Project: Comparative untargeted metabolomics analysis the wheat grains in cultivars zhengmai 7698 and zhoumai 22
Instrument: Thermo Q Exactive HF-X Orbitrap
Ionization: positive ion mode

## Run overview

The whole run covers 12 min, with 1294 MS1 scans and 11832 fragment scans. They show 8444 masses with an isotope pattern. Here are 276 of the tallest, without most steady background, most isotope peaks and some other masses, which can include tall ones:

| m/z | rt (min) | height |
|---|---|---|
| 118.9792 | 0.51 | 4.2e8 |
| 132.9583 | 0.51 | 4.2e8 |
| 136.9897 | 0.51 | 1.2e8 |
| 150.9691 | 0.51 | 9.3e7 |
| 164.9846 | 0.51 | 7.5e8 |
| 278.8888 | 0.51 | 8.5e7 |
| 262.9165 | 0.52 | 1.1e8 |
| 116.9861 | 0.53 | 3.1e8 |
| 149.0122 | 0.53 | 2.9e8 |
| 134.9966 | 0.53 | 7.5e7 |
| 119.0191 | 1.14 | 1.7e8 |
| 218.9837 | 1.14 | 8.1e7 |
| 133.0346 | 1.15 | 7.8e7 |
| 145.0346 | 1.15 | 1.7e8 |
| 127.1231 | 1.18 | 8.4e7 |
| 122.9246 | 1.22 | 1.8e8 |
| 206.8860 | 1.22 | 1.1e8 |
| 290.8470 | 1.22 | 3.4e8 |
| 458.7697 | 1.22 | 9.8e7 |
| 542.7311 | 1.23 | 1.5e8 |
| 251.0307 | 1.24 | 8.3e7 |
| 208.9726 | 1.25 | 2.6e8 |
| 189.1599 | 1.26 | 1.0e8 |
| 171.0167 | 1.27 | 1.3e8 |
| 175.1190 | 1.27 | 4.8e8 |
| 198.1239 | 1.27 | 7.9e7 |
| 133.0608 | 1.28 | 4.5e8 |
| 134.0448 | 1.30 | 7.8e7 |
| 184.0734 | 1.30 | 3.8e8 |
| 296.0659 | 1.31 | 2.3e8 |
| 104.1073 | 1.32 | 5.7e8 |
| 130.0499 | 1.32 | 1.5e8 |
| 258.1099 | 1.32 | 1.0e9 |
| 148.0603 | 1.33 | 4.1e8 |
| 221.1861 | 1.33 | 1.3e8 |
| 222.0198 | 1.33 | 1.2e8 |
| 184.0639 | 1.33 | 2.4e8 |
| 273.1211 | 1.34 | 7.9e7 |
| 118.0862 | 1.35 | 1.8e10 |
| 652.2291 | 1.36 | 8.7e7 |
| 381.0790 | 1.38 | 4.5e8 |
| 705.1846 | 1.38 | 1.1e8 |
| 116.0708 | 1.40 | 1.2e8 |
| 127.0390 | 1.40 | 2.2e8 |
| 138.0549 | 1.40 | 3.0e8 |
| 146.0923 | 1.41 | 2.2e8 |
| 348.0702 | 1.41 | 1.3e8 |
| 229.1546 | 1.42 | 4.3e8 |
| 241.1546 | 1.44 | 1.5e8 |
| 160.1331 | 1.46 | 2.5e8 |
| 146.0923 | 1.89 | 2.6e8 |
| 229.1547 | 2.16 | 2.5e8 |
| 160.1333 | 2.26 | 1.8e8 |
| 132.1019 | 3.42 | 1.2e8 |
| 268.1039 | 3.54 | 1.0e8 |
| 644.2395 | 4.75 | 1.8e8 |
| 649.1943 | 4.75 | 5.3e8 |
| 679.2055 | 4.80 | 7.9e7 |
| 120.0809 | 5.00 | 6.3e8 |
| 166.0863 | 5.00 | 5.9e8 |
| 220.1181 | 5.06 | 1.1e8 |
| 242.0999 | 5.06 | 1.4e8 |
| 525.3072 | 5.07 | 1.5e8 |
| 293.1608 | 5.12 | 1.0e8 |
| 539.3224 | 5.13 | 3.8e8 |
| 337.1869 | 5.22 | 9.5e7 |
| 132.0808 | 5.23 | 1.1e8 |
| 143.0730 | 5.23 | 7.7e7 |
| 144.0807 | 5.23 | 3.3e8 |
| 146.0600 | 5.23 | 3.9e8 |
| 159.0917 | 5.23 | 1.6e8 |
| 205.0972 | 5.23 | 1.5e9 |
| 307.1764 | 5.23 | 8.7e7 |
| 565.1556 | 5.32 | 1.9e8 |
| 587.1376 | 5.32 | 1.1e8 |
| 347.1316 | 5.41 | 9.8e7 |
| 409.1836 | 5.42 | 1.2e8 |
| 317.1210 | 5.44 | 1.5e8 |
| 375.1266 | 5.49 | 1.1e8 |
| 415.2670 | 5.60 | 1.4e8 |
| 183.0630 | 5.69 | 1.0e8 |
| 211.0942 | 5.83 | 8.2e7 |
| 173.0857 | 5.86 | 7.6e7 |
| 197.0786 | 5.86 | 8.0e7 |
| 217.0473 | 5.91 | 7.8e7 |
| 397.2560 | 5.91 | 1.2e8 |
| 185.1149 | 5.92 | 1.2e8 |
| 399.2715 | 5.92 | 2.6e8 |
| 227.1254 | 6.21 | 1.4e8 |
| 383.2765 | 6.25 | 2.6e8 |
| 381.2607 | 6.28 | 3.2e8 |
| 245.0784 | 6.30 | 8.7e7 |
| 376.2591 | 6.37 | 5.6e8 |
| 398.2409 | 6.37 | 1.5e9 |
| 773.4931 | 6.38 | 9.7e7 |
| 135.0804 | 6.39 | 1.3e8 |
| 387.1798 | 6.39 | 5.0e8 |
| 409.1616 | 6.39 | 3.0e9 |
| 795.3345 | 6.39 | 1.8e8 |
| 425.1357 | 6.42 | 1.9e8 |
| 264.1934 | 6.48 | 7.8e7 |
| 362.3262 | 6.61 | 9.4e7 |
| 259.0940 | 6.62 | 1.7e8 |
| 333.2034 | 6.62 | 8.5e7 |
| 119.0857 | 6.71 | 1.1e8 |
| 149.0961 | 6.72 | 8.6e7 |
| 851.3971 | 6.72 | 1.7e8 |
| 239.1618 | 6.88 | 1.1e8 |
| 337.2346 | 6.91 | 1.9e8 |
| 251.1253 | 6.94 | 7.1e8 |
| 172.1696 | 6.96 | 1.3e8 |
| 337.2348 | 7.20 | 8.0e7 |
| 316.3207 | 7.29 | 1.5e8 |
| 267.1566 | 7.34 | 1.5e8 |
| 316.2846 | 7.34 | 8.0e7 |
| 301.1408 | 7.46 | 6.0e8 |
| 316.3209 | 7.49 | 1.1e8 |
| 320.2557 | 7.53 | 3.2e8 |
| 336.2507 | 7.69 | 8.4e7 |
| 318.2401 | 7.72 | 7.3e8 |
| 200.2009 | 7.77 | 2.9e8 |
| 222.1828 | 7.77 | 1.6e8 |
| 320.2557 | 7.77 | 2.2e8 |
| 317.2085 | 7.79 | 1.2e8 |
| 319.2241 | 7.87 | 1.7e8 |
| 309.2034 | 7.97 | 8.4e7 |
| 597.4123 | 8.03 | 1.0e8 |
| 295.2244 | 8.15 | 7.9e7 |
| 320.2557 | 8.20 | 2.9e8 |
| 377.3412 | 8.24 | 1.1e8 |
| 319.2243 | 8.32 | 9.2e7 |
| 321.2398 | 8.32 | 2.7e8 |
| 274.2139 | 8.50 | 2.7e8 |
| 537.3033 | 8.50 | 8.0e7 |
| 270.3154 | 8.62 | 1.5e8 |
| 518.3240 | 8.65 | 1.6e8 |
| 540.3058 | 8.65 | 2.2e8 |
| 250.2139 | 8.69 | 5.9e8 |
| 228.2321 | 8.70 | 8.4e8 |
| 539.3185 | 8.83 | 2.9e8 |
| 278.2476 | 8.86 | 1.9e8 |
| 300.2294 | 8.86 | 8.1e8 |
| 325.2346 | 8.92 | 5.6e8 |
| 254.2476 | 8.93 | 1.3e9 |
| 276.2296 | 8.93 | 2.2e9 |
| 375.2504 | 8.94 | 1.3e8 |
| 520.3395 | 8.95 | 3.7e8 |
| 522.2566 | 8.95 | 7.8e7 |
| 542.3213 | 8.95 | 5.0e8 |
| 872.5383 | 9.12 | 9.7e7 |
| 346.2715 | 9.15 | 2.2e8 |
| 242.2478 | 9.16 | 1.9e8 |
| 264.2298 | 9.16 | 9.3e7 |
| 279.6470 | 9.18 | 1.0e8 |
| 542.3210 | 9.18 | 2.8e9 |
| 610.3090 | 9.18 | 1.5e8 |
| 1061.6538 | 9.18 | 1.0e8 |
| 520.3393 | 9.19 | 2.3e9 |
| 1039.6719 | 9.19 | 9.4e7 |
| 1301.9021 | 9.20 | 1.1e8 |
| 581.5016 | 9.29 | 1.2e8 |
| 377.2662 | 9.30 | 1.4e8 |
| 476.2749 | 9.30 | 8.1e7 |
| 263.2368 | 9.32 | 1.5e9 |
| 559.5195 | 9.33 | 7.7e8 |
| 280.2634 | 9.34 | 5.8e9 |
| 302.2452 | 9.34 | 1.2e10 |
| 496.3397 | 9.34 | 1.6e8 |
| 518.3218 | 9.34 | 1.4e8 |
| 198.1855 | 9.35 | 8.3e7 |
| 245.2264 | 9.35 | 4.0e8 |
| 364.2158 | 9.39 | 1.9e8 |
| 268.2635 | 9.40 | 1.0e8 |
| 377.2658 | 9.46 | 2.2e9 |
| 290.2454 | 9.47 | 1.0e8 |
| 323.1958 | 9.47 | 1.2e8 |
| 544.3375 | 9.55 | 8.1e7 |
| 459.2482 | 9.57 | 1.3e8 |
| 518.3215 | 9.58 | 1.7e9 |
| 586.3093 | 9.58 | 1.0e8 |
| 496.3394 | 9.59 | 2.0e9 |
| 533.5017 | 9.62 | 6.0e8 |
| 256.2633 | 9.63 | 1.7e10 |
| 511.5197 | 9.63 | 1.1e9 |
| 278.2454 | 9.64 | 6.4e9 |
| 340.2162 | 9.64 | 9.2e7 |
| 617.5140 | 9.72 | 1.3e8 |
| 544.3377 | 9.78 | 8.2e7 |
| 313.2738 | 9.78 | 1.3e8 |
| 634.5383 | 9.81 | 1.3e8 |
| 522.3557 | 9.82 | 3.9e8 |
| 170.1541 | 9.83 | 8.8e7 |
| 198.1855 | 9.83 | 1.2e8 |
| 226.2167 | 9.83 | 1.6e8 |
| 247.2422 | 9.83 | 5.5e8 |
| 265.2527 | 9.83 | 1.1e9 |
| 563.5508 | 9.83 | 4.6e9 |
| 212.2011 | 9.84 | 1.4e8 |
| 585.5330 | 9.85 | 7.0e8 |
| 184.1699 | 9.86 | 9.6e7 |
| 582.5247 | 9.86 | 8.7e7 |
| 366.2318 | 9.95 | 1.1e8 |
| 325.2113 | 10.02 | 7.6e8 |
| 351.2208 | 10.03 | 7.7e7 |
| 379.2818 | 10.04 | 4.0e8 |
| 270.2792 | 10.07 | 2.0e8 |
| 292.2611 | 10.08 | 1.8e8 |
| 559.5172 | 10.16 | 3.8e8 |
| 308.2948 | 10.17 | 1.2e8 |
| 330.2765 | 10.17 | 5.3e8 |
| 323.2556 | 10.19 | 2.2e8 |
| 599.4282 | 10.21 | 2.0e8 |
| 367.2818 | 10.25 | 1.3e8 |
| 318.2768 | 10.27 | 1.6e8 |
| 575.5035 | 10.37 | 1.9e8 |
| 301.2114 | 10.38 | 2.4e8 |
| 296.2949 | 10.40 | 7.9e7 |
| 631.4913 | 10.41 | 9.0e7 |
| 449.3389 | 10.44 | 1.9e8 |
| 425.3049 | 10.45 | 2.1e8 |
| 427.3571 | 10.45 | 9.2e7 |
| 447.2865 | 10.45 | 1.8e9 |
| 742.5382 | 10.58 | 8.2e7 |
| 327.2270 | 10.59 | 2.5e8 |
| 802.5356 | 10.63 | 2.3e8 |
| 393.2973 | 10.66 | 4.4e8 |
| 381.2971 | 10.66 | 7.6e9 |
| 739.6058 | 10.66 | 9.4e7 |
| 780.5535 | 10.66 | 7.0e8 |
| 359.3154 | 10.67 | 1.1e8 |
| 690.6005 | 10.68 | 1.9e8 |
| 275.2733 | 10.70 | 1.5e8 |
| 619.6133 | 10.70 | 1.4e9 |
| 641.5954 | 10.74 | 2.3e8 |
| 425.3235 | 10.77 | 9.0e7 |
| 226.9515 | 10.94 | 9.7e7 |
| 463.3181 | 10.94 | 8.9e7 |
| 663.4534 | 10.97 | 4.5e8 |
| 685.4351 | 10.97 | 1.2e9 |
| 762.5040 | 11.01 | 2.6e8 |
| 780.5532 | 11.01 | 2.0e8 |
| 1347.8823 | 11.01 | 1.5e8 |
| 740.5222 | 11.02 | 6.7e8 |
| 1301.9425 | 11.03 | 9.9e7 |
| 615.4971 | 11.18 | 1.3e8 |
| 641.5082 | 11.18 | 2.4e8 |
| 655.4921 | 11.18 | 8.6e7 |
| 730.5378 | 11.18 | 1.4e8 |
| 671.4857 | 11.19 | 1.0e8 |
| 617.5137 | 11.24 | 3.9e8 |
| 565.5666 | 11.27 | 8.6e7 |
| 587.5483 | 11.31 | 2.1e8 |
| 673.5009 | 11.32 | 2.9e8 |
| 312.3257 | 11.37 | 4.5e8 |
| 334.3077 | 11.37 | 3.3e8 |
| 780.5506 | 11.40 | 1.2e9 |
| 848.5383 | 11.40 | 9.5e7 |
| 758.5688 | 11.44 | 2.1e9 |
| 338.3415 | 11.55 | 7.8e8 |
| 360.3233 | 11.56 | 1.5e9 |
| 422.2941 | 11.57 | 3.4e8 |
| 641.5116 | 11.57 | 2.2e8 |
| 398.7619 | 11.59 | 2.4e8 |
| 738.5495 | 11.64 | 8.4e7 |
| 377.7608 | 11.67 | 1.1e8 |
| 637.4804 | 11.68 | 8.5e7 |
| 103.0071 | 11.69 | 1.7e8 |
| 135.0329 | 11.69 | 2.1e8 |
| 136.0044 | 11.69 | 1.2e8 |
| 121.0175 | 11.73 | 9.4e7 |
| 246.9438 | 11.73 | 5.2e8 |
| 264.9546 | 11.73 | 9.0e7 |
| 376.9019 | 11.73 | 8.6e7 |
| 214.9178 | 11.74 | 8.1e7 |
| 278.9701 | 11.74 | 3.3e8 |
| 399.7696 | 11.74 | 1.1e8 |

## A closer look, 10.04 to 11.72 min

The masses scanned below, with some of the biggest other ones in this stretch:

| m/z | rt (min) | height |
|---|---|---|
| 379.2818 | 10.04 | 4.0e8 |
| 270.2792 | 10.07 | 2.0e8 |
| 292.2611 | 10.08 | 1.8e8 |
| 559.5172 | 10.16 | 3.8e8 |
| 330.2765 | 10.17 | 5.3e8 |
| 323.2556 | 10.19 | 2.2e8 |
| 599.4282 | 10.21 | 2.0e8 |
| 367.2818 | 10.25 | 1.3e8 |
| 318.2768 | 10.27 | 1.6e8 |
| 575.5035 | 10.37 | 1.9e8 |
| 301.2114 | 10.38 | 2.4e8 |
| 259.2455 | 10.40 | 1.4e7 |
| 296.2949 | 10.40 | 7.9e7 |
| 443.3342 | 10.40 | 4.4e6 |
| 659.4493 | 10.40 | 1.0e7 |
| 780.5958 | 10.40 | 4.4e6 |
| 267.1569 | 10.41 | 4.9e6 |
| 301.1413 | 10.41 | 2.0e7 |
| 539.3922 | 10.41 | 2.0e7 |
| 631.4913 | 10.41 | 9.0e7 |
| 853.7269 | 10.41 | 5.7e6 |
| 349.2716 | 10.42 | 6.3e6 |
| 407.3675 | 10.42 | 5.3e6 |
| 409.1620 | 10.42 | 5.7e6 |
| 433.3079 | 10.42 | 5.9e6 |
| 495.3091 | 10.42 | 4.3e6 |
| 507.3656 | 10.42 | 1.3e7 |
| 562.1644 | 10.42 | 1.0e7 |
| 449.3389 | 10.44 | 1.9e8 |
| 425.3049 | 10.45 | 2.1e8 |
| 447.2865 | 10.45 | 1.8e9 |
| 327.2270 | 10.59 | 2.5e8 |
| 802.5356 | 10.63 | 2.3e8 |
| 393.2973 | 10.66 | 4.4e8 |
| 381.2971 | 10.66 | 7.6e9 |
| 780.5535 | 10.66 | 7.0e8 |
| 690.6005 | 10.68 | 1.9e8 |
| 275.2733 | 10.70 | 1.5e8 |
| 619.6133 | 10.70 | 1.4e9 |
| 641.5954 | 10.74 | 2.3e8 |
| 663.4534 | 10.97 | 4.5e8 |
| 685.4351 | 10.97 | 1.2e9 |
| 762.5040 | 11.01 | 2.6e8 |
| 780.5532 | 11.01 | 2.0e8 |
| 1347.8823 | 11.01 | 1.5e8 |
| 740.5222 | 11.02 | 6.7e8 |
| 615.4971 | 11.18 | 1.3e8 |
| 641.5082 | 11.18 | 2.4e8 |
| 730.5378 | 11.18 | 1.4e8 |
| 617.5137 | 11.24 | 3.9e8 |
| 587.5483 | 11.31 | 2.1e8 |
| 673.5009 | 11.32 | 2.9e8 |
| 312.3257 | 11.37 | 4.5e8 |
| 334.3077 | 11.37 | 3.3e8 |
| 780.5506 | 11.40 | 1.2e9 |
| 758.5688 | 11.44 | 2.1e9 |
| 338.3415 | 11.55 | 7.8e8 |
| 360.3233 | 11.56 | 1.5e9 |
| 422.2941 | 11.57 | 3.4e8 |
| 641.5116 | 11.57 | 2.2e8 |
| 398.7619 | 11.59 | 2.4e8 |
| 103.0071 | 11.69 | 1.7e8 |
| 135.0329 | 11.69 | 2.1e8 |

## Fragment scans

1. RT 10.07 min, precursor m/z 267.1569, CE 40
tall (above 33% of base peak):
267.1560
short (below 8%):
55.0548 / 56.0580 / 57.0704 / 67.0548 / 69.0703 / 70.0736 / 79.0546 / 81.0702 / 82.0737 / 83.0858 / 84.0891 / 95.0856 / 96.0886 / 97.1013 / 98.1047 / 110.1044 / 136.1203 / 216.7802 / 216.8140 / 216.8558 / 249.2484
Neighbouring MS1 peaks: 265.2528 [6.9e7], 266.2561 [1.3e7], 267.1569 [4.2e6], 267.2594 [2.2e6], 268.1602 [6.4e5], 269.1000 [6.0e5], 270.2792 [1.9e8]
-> Small ions: 97.1013 C7H13+, 95.0856 C7H11+, 83.0858 C6H11+, 81.0702 C6H9+, 69.0703 C5H9+, 67.0548 C5H7+, 57.0704 C4H9+, 55.0548 C4H7+.

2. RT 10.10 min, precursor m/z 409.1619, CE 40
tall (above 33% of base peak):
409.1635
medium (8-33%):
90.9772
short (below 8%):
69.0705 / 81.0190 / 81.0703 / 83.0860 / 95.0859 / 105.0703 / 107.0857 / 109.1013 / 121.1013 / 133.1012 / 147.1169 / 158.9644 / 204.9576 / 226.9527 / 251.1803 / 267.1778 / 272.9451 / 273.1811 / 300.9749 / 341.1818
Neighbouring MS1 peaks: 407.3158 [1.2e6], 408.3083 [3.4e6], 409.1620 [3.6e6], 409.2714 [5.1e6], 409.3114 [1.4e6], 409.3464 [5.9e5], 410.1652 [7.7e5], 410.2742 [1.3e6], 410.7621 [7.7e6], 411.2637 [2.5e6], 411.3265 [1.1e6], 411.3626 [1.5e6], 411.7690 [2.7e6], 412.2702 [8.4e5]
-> Small ions: 147.1169 C11H15+, 133.1012 C10H13+, 121.1013 C9H13+, 109.1013 C8H13+, 107.0857 C8H11+, 105.0703 C8H9+, 95.0859 C7H11+, 83.0860 C6H11+, 81.0703 C6H9+, 69.0705 C5H9+. The spectrum may be mixed.

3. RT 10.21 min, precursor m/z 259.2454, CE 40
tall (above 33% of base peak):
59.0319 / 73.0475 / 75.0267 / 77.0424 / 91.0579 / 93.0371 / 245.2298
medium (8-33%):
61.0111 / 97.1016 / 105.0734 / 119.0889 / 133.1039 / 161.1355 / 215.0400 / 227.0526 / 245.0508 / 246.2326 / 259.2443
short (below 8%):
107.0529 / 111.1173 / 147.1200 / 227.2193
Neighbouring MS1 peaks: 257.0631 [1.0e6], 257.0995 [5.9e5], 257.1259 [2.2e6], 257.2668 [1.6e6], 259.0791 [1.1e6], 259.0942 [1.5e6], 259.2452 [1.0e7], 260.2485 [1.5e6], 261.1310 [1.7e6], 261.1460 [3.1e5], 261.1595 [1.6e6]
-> No annotation.

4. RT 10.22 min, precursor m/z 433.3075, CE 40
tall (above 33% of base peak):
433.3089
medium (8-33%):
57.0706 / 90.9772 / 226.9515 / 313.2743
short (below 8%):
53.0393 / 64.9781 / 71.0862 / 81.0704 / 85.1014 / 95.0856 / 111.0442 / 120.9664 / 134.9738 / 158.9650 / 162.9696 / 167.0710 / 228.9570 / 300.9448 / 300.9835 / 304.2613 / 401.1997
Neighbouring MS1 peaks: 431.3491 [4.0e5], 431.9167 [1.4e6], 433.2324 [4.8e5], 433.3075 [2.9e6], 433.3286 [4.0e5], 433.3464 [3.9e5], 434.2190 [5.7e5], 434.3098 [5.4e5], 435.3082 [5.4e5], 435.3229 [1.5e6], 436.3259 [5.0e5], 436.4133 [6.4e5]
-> Small ions: 111.0442 C6H7O2+, 95.0856 C7H11+, 85.1014 C6H13+, 81.0704 C6H9+, 71.0862 C5H11+, 57.0706 C4H9+, 53.0393 C4H5+.

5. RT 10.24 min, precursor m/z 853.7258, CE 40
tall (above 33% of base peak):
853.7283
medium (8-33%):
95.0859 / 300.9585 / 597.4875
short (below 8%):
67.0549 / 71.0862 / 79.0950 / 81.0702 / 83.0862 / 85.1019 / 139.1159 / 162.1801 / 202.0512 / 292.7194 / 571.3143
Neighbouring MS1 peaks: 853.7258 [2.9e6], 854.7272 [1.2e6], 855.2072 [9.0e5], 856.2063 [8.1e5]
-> Best ion formula, uncertain: C53H98NaO6+. A better scan would help confirm this. Estimated probability 0.86.
Peak formulas, by exact mass: m/z 67.0549 C5H7+; m/z 71.0862 C5H11+; m/z 81.0702 C6H9+; m/z 83.0862 C6H11+; m/z 85.1019 C6H13+; m/z 95.0859 C7H11+; m/z 597.4875 C37H66NaO4+; m/z 853.7283 C53H98NaO6+ precursor

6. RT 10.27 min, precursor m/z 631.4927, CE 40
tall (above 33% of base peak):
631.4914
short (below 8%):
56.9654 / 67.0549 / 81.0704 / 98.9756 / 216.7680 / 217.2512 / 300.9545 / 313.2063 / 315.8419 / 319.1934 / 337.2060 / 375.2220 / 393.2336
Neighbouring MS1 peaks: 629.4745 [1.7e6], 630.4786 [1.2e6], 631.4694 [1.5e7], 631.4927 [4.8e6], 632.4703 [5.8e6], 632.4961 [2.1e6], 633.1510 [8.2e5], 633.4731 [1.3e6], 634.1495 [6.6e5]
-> The ion is C37H68NaO6+. A better scan would help confirm this. The spectrum may be mixed.

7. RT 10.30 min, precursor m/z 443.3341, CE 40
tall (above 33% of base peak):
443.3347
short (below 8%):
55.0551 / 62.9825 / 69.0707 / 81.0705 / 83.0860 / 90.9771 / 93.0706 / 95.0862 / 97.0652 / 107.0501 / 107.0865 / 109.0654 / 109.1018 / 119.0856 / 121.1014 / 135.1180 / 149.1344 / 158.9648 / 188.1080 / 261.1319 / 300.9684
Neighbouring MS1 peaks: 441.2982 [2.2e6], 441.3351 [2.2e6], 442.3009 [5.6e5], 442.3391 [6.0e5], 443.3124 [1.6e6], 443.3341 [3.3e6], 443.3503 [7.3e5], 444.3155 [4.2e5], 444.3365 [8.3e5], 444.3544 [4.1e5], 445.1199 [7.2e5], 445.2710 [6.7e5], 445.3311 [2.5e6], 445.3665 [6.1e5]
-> Best ion formula, uncertain: C29H45O3+. The selected precursor is its M+2 isotope peak. Estimated probability 0.60.

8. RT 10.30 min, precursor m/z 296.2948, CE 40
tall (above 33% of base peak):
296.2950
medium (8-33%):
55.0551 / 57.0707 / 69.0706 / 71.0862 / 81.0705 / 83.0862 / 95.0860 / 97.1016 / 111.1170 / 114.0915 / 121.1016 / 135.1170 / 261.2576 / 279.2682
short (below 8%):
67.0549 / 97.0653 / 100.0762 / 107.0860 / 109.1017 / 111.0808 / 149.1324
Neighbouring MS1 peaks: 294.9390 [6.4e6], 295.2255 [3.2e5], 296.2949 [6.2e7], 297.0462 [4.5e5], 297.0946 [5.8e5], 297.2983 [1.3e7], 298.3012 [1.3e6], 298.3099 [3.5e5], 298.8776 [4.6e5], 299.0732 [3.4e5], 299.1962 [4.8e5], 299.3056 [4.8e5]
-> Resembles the [M+H]+ spectrum of FA 18:1 amide (m/z 282.2791); the precursor differs by +CH2. That gives C19H37NO ([M+H]+). Likely change: one more CH2 (methylated form or homolog).
Peak formulas, by exact mass: m/z 55.0551 C4H7+; m/z 57.0707 C4H9+; m/z 67.0549 C5H7+; m/z 69.0706 C5H9+; m/z 71.0862 C5H11+; m/z 81.0705 C6H9+; m/z 83.0862 C6H11+; m/z 95.0860 C7H11+; m/z 97.0653 C6H9O+; m/z 97.1016 C7H13+; m/z 100.0762 C5H10NO+; m/z 107.0860 C8H11+; m/z 109.1017 C8H13+; m/z 111.0808 C7H11O+; m/z 111.1170 C8H15+; m/z 114.0915 C6H12NO+; m/z 121.1016 C9H13+; m/z 135.1170 C10H15+; m/z 149.1324 C11H17+; m/z 261.2576 C19H33+ (H2O + NH3 lost); m/z 279.2682 C19H35O+ (NH3 lost); m/z 296.2950 C19H38NO+ precursor

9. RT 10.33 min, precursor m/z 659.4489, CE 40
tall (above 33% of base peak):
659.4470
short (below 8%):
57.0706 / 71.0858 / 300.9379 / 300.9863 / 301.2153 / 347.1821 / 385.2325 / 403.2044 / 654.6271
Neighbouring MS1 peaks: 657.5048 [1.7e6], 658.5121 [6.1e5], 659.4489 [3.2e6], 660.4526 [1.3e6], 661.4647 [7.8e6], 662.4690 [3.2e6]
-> Small ions: 71.0858 C5H11+, 57.0706 C4H9+.

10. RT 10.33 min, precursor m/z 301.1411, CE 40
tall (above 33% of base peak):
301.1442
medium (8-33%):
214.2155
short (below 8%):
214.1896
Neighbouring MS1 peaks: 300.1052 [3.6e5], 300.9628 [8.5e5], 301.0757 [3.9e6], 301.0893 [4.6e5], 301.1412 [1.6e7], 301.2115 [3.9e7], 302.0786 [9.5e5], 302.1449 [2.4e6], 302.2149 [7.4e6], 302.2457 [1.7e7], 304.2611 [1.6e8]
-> Best ion formula, uncertain: C16H22NaO4+. A better scan would help confirm this. The spectrum may be mixed.

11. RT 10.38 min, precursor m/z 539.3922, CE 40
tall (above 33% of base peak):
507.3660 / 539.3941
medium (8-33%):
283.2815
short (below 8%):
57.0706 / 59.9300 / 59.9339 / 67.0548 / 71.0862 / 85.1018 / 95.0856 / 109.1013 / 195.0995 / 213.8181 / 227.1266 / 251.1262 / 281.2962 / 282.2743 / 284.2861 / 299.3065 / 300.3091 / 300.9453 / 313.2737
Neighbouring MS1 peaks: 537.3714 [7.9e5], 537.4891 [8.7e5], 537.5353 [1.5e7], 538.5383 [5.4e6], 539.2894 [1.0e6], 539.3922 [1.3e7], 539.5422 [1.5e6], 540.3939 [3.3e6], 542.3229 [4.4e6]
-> Ion C29H56NaO7+, likely [M+Na]+ of C29H56O7; structure open. Estimated probability 0.98. Class: Glycerolipids.
Peak formulas, by exact mass: m/z 57.0706 C4H9+; m/z 71.0862 C5H11+; m/z 195.0995 C9H16NaO3+; m/z 227.1266 C10H20NaO4+; m/z 251.1262 C12H20NaO4+; m/z 313.2737 C19H37O3+; m/z 507.3660 C28H52NaO6+ (CH4O lost); m/z 539.3941 C29H56NaO7+ precursor

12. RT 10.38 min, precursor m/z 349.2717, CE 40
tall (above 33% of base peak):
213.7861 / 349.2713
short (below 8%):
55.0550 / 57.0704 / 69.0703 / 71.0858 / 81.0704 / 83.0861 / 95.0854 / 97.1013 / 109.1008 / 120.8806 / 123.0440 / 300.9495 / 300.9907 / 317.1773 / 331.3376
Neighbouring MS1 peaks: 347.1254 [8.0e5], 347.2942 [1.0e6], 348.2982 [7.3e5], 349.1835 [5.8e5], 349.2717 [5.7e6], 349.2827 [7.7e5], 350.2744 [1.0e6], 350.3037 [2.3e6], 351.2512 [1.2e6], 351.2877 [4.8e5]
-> The ion is C20H38NaO3+. Another ion of the same compound would help confirm this.

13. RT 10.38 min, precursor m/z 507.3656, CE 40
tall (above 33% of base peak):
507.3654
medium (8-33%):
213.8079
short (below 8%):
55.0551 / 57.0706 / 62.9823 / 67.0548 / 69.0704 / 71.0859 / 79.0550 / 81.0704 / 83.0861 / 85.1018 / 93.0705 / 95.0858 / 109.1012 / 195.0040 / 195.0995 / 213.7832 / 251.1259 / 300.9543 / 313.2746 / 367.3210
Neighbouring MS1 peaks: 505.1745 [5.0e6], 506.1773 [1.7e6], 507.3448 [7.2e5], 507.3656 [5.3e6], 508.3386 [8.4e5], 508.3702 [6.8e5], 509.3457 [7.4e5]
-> Appears at about the same time as scan 11, which has this ion among its fragments, so it may be a piece broken off in the ion source. Going by this scan only: The ion is C28H52NaO6+. Estimated probability 0.97. Class: Glycerolipids. A better scan would help confirm this.
Peak formulas, by exact mass: m/z 55.0551 C4H7+; m/z 57.0706 C4H9+; m/z 67.0548 C5H7+; m/z 69.0704 C5H9+; m/z 71.0859 C5H11+; m/z 79.0550 C6H7+; m/z 81.0704 C6H9+; m/z 83.0861 C6H11+; m/z 85.1018 C6H13+; m/z 93.0705 C7H9+; m/z 95.0858 C7H11+; m/z 109.1012 C8H13+; m/z 195.0995 C9H16NaO3+; m/z 251.1259 C12H20NaO4+; m/z 313.2746 C19H37O3+; m/z 367.3210 C23H43O3+; m/z 507.3654 C28H52NaO6+ precursor

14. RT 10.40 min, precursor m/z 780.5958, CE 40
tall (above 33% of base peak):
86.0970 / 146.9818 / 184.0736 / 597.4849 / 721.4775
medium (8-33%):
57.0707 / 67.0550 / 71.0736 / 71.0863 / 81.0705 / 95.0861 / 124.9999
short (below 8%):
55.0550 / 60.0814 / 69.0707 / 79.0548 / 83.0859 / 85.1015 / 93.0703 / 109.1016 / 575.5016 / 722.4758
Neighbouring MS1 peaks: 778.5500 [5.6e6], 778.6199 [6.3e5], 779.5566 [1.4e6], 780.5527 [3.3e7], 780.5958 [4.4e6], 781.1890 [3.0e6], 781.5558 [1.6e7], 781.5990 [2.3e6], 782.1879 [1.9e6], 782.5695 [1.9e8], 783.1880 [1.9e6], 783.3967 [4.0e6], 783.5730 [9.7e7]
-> Small ions: 109.1016 C8H13+, 95.0861 C7H11+, 86.0970 C5H12N+, 85.1015 C6H13+, 81.0705 C6H9+, 71.0863 C5H11+, 69.0707 C5H9+, 67.0550 C5H7+, 57.0707 C4H9+, 55.0550 C4H7+. The spectrum may be mixed.

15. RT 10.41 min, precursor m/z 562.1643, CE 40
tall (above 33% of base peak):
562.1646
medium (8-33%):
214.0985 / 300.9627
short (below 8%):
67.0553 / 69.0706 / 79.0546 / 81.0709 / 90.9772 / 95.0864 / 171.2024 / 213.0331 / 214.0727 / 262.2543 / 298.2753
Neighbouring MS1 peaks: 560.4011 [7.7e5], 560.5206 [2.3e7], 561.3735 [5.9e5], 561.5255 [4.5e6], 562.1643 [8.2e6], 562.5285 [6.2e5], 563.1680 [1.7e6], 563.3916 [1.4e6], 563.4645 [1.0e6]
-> Candidate ion formulas, none certain: C19H37N3O10PS2+, score 0.26. Small ions: 95.0864 C7H11+, 79.0546 C6H7+, 69.0706 C5H9+.

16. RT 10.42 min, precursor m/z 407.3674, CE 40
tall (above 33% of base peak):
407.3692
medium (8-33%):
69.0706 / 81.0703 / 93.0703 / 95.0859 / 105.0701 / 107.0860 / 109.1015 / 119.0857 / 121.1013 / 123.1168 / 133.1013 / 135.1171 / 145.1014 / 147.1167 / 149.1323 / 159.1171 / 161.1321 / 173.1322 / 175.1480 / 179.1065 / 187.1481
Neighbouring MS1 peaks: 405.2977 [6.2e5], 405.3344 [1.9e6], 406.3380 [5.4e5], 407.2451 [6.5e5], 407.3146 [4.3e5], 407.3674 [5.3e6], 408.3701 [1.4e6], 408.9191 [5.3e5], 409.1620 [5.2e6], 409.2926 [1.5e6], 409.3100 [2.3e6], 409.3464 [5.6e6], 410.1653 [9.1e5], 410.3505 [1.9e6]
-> The ion is C30H47+. Estimated probability 0.97.
Peak formulas, by exact mass: m/z 69.0706 C5H9+; m/z 81.0703 C6H9+; m/z 93.0703 C7H9+; m/z 95.0859 C7H11+; m/z 105.0701 C8H9+; m/z 107.0860 C8H11+; m/z 109.1015 C8H13+; m/z 119.0857 C9H11+; m/z 121.1013 C9H13+; m/z 123.1168 C9H15+; m/z 133.1013 C10H13+; m/z 135.1171 C10H15+; m/z 145.1014 C11H13+; m/z 147.1167 C11H15+; m/z 149.1323 C11H17+; m/z 159.1171 C12H15+; m/z 161.1321 C12H17+; m/z 173.1322 C13H17+; m/z 175.1480 C13H19+; m/z 187.1481 C14H19+; m/z 407.3692 C30H47+ precursor

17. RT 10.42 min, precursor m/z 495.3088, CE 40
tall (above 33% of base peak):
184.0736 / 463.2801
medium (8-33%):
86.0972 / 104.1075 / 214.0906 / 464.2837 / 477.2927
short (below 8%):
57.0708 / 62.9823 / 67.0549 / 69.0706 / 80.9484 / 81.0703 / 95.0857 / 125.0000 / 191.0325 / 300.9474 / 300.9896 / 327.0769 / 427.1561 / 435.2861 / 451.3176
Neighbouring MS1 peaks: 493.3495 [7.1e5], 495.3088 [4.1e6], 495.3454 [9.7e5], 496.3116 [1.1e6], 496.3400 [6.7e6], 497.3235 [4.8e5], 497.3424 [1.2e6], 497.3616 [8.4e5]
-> Small ions: 104.1075 C5H14NO+, 86.0972 C5H12N+. Often a marker: 104.1075 (choline); isomers are possible.

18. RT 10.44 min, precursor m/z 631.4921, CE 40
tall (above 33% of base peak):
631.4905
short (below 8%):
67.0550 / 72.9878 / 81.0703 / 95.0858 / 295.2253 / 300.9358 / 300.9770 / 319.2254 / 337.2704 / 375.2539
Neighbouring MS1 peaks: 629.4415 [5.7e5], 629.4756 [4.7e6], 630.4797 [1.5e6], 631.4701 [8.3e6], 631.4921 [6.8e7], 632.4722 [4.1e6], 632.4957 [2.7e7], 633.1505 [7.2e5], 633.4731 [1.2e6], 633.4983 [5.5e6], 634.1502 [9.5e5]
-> The ion is C37H68NaO6+. A better scan would help confirm this.

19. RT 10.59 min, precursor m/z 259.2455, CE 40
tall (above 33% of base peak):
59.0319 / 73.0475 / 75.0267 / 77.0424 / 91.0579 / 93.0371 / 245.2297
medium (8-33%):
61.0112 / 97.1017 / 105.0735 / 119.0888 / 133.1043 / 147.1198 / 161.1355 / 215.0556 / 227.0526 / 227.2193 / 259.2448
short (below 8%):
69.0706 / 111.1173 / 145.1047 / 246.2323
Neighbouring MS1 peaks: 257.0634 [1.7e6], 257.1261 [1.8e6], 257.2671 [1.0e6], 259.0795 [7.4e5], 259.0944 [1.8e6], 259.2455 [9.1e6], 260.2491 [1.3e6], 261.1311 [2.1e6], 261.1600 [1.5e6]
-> No annotation.

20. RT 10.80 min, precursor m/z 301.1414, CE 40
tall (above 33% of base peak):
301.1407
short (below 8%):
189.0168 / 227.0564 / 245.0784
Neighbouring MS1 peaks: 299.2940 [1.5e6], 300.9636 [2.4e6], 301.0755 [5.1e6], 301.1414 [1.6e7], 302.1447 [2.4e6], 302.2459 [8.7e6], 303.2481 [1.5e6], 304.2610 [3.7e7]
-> The ion is C16H22NaO4+. Estimated probability 1.00.
Peak formulas, by exact mass: m/z 189.0168 C8H6NaO4+; m/z 245.0784 C12H14NaO4+ (C4H8 lost); m/z 301.1407 C16H22NaO4+ precursor

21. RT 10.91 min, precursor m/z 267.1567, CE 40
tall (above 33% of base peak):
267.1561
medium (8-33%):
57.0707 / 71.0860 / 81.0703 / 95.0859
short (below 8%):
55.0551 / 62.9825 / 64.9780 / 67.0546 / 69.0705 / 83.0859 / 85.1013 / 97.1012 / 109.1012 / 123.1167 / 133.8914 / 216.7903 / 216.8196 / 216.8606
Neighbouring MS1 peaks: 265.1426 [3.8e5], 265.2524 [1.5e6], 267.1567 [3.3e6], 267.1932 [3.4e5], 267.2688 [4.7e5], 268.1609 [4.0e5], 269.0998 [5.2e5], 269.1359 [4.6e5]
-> Candidate ion formulas, none certain: C13H24NaO4+, score 0.19. Small ions: 123.1167 C9H15+, 109.1012 C8H13+, 97.1012 C7H13+, 95.0859 C7H11+, 85.1013 C6H13+, 83.0859 C6H11+, 81.0703 C6H9+, 71.0860 C5H11+, 69.0705 C5H9+, 67.0546 C5H7+, 57.0707 C4H9+, 55.0551 C4H7+.

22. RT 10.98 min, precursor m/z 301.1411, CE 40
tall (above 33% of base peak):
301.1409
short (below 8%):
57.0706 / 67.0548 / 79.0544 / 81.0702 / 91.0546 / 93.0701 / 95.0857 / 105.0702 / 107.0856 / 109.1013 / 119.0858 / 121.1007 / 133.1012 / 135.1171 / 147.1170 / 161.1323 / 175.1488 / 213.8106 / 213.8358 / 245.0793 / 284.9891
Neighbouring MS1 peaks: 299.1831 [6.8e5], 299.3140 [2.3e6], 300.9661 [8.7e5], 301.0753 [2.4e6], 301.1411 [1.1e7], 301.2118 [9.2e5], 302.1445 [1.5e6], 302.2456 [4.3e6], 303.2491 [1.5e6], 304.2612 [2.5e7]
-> Best ion formula, uncertain: C16H22NaO4+. A better scan would help confirm this. Estimated probability 0.85.
Peak formulas, by exact mass: m/z 57.0706 C4H9+; m/z 67.0548 C5H7+; m/z 79.0544 C6H7+; m/z 81.0702 C6H9+; m/z 91.0546 C7H7+; m/z 93.0701 C7H9+; m/z 95.0857 C7H11+; m/z 105.0702 C8H9+; m/z 107.0856 C8H11+; m/z 109.1013 C8H13+; m/z 119.0858 C9H11+; m/z 121.1007 C9H13+; m/z 133.1012 C10H13+; m/z 135.1171 C10H15+; m/z 147.1170 C11H15+; m/z 161.1323 C12H17+; m/z 175.1488 C13H19+; m/z 245.0793 C12H14NaO4+ (C4H8 lost); m/z 301.1409 C16H22NaO4+ precursor

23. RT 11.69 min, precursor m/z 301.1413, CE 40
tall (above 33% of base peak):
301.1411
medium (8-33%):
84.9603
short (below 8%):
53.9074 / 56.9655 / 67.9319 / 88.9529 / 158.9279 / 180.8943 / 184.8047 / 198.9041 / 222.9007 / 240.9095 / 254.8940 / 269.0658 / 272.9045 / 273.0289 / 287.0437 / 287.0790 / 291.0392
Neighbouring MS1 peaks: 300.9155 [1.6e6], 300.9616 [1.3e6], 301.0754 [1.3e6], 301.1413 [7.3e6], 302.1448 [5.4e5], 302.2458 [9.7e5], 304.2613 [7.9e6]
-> Best ion formula, uncertain: C16H22NaO4+. A better scan would help confirm this.

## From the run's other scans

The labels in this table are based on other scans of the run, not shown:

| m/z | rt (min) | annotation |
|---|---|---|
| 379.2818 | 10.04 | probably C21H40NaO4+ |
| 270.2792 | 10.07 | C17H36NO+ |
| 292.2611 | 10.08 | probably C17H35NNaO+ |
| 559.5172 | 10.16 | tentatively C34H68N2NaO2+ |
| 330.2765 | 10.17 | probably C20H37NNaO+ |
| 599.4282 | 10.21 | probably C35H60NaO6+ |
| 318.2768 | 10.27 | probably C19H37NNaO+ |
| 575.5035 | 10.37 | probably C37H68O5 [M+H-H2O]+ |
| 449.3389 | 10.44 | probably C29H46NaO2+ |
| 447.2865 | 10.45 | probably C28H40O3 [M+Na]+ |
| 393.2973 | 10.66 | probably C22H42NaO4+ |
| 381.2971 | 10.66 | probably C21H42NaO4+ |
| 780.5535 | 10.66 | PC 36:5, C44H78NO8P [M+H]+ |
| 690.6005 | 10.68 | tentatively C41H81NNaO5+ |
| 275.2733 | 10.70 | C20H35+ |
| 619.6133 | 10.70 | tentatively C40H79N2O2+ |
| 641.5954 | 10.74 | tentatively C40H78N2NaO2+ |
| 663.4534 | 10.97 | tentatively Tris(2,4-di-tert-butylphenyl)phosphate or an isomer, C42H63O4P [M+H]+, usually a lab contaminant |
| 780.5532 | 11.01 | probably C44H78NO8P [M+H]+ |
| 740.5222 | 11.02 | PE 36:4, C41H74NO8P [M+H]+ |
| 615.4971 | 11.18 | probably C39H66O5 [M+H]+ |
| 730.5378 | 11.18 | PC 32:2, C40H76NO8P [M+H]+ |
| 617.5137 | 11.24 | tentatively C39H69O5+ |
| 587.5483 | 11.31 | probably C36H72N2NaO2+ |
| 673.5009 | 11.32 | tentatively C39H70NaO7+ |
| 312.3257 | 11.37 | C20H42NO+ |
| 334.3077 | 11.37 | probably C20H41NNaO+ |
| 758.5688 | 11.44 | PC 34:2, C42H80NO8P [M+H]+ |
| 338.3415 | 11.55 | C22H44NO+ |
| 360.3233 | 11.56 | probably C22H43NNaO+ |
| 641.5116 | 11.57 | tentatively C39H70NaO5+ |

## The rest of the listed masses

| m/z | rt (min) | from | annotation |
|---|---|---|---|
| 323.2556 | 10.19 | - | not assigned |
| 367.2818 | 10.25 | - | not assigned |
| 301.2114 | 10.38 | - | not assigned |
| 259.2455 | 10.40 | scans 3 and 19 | not assigned |
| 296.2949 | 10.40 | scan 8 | probably C19H37NO [M+H]+ |
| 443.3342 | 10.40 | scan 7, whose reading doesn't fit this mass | not assigned |
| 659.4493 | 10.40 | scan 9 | not assigned |
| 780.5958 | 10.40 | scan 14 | not assigned |
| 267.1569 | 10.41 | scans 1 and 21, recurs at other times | not assigned (perhaps background, or a peak's tail) |
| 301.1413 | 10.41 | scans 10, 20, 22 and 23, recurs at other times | tentatively C16H22NaO4+ (the spectrum may be mixed) (perhaps background, or a peak's tail) |
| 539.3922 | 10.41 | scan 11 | probably C29H56O7 [M+Na]+ |
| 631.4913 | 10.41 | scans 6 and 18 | probably C37H68NaO6+ (the spectrum may be mixed) |
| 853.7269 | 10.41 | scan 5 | tentatively C53H98NaO6+ |
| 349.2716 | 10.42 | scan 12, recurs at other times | probably C20H38NaO3+ (perhaps background, or a peak's tail) |
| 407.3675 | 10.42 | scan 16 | C30H47+ |
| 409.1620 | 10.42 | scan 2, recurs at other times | not assigned (perhaps background, or a peak's tail) |
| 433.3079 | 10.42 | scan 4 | not assigned |
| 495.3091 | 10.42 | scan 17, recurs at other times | not assigned (perhaps background, or a peak's tail) |
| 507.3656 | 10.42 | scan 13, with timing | C28H52NaO6+, probably an in-source fragment of the molecule that gives 539.3922 (C29H56O7) |
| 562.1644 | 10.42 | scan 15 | not assigned |
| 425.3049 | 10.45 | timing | probably [M+H]+ of the molecule that gives 447.2865 (C28H40O3) |
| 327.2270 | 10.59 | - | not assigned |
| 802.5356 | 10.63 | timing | probably [M+Na]+ of the molecule that gives 780.5535 (PC 36:5) |
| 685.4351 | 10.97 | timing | probably [M+Na]+ of the molecule that gives 663.4534 (tentatively Tris(2,4-di-tert-butylphenyl)phosphate or an isomer), usually a lab contaminant |
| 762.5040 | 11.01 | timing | probably [M+Na]+ of the molecule that gives 740.5222 (PE 36:4) |
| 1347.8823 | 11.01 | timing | probably [2M+Na]+ of the molecule that gives 663.4534 (tentatively Tris(2,4-di-tert-butylphenyl)phosphate or an isomer), usually a lab contaminant |
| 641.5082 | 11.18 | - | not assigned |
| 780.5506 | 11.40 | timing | probably [M+Na]+ of the molecule that gives 758.5688 (PC 34:2) |
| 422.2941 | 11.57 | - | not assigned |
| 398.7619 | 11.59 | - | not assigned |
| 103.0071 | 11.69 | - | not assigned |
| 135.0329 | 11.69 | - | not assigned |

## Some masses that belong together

- At 10.41 min, 2 masses probably come from one molecule, C29H56O7: 539.3922 [M+Na]+ and 507.3656 fragment.
- At 10.45 min, 2 masses probably come from one molecule, C28H40O3: 447.2865 [M+Na]+ and 425.3049 [M+H]+.
- At 10.66 min, 2 masses probably come from one molecule, PC 36:5 (C44H78NO8P): 780.5535 [M+H]+ and 802.5356 [M+Na]+.
- At 10.97 min, 3 masses probably come from one molecule, tentatively Tris(2,4-di-tert-butylphenyl)phosphate or an isomer (C42H63O4P), usually a lab contaminant: 663.4534 [M+H]+, 685.4351 [M+Na]+ and 1347.8823 [2M+Na]+.
- At 11.02 min, 2 masses probably come from one molecule, PE 36:4 (C41H74NO8P): 740.5222 [M+H]+ and 762.5040 [M+Na]+.
- At 11.44 min, 2 masses probably come from one molecule, PC 34:2 (C42H80NO8P): 758.5688 [M+H]+ and 780.5506 [M+Na]+.